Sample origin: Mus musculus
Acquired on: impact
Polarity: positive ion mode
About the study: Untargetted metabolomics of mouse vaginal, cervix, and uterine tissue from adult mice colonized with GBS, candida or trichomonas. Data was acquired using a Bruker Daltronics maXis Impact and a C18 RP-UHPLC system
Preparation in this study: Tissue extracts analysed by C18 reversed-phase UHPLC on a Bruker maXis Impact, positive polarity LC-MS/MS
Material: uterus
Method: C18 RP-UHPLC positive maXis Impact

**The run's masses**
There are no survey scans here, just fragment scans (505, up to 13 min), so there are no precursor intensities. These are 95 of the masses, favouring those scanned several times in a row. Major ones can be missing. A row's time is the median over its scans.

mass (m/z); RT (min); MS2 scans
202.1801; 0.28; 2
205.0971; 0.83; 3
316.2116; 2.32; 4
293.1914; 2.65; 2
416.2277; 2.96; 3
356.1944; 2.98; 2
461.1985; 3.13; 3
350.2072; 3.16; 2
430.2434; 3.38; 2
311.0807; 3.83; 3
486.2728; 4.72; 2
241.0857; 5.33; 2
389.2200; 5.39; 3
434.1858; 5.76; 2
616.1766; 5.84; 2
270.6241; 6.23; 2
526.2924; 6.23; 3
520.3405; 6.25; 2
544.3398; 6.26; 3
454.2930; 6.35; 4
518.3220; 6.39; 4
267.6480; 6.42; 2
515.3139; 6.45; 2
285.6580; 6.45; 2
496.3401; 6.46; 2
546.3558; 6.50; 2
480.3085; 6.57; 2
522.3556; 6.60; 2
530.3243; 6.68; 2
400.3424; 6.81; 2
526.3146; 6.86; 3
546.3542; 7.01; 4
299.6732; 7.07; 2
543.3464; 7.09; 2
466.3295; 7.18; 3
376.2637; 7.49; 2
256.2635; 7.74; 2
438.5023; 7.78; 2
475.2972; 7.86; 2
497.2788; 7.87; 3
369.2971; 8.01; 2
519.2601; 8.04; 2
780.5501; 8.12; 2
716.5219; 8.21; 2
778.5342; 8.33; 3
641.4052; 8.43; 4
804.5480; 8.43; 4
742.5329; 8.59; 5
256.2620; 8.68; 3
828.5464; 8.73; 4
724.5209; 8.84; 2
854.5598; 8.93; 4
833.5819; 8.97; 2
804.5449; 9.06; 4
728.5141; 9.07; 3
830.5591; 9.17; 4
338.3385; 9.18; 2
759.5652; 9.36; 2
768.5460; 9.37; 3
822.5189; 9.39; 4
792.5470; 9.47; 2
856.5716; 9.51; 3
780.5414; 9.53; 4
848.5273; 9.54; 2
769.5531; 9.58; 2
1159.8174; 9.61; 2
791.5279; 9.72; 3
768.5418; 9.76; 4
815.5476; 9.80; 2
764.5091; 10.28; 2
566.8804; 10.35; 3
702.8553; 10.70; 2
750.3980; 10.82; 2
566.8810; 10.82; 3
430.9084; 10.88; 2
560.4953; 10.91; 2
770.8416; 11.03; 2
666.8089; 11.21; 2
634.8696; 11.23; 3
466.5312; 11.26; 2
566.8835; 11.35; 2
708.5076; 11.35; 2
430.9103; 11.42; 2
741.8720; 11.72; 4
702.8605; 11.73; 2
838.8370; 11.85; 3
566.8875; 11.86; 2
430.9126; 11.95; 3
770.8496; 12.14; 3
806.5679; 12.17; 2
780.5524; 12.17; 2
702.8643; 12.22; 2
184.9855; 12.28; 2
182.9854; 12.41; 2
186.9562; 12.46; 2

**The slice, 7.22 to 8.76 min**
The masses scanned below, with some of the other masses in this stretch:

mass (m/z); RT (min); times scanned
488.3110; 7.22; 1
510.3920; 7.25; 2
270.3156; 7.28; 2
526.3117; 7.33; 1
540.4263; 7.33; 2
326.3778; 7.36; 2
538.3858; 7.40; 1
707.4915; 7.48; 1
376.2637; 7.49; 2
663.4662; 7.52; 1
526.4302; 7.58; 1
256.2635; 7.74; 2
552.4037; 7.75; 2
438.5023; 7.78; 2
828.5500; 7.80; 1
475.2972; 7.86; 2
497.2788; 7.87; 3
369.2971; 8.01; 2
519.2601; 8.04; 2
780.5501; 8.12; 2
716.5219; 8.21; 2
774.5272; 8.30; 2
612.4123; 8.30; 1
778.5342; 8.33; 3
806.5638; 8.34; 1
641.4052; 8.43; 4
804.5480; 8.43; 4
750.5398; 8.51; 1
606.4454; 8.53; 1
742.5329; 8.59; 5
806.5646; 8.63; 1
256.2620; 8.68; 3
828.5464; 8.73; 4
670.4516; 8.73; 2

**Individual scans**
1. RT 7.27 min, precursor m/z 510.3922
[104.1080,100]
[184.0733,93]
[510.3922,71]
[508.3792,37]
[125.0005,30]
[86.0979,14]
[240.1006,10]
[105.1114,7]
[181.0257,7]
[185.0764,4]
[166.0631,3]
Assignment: Assigned ions: 184.0733 C5H15NO4P+, 125.0005 C2H6O4P+, 104.1080 C5H14NO+. C26H57NO6P+; most likely C26H56NO6P as [M+H]+. No structure assigned. (p = 0.98) Class: Glycerophospholipids.

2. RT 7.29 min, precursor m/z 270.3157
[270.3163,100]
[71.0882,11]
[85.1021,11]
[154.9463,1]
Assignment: Composition C18H40N+; not identified further.

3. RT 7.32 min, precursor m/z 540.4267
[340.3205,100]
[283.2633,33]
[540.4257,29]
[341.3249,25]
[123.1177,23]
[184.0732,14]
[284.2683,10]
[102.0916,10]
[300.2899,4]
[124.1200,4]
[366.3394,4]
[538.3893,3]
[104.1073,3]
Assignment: Peaks explained: 283.2633 C18H35O2+, 123.1177 C9H15+. C31H58NO6+; most likely C31H57NO6 as [M+H]+. No structure assigned.

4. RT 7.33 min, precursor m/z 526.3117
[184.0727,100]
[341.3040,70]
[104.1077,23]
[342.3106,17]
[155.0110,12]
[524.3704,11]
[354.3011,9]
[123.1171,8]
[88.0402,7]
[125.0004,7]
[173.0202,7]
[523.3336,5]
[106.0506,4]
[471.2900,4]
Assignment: Best ion formula, uncertain: C24H49NO9P+. A better scan would help confirm this.

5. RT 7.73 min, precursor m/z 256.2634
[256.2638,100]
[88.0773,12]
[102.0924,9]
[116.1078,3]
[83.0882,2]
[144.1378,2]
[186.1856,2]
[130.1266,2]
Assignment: Composition C16H34NO+; not identified further. A better scan would help confirm this.

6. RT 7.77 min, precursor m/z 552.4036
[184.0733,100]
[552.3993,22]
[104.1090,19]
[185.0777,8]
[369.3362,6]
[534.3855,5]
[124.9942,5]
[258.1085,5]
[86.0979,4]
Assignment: A weak lead: LPC 20:0, C28H58NO7P, [M+H]+. A better scan would help confirm this. (p = 0.55)

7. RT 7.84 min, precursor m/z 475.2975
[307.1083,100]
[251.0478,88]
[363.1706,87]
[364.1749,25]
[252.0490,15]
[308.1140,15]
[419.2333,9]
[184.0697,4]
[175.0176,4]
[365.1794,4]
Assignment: Best ion formula, uncertain: C28H44O4P+. A better scan would help confirm this.

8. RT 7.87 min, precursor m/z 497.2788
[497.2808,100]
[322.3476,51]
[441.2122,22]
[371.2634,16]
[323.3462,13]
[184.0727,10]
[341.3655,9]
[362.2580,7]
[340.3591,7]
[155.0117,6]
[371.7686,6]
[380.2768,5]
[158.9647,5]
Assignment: Best ion formula, uncertain: C24H41N4O5S+. A better scan would help confirm this.

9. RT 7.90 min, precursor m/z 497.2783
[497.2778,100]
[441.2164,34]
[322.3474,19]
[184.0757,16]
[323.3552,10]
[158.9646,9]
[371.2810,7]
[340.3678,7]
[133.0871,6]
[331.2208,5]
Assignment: Neutral losses: C4H8 to 441.2164. Low-mass fragments fit 133.0871 C6H13O3+. Often a marker: 133.0871 (polyethylene glycol unit); isomers are possible. Formula: undetermined. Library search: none.

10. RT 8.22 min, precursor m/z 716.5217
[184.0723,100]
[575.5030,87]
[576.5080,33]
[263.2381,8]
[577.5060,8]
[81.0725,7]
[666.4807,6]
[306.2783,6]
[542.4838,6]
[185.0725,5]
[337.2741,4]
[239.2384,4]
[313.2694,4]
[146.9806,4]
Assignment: Neutral losses: C2H8NO4P to 575.5030. Composition C39H75NO8P+; not identified further. A better scan would help confirm this.

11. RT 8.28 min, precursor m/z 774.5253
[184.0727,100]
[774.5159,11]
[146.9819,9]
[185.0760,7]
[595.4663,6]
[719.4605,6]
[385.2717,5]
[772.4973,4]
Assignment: Best ion formula, uncertain: C41H77NO10P+. A better scan would help confirm this.

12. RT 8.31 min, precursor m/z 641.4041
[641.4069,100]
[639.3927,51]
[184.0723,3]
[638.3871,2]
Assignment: Best ion formula, uncertain: C36H58NaO8+. A better scan would help confirm this.

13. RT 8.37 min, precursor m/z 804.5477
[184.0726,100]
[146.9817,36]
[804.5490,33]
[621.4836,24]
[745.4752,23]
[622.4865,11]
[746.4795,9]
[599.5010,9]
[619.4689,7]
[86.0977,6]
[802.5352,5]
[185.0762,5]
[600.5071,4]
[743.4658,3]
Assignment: Neutral losses: C3H9N to 745.4752. Fragments: 599.5010 C37H68NaO4+, 146.9817 C2H5NaO4P+, 86.0977 C5H12N+. Composition C44H80NNaO8P+; not identified further.

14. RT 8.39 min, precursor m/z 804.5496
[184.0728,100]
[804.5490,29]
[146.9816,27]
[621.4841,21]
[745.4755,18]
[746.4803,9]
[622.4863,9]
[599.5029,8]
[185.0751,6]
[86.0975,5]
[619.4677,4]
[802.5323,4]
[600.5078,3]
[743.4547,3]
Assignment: Composition C44H80NNaO8P+; not identified further.

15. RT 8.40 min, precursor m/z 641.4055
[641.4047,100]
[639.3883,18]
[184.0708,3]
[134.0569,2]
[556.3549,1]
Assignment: Best ion formula, uncertain: C36H58NaO8+. A better scan would help confirm this.

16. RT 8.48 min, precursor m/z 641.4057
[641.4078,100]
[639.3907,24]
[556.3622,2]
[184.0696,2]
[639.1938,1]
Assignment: Best ion formula, uncertain: C36H58NaO8+. A better scan would help confirm this.

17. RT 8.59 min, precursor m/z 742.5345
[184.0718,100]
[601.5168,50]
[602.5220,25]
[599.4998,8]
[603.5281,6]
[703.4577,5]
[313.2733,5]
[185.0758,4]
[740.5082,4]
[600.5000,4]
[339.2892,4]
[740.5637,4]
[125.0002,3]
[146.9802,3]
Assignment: Neutral losses: C2H8NO4P to 601.5168. Composition C41H77NO8P+; not identified further. A better scan would help confirm this.

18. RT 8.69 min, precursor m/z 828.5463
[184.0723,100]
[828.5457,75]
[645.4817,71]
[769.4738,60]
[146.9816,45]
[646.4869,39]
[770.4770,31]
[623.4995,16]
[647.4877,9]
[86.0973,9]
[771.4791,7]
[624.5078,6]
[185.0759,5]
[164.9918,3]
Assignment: Neutral losses: C3H9N to 769.4738. Low-mass fragments fit 86.0973 C5H12N+. Formula: undetermined. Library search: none.

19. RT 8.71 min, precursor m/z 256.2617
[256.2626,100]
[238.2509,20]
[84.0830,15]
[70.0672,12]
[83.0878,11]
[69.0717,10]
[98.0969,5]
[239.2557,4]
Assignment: Neutral losses: H2O to 238.2509. Formula: undetermined. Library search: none.

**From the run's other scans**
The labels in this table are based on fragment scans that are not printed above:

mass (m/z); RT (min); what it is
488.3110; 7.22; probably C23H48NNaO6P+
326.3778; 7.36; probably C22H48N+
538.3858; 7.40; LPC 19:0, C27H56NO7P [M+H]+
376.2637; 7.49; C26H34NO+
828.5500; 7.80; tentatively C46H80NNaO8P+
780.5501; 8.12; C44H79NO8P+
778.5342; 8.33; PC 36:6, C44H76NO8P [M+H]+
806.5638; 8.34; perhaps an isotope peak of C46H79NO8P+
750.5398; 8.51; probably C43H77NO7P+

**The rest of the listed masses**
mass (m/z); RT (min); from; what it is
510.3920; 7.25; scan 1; probably C26H56NO6P [M+H]+
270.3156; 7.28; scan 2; probably C18H40N+
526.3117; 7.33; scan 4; tentatively C24H49NO9P+
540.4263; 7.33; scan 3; probably C31H57NO6 [M+H]+
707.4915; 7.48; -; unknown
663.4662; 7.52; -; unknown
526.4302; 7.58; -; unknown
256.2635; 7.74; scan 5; probably C16H34NO+
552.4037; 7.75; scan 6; tentatively LPC 20:0, C28H58NO7P [M+H]+
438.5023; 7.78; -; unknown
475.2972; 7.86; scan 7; tentatively C28H44O4P+
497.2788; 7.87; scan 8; tentatively C24H41N4O5S+
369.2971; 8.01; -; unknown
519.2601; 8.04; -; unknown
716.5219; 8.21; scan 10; probably C39H75NO8P+
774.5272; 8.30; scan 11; tentatively C41H77NO10P+
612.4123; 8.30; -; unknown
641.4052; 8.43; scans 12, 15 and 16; tentatively C36H58NaO8+
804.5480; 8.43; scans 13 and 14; probably C44H80NNaO8P+
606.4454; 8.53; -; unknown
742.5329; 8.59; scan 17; probably C41H77NO8P+
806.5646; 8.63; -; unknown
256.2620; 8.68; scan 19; unknown
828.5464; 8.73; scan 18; unknown
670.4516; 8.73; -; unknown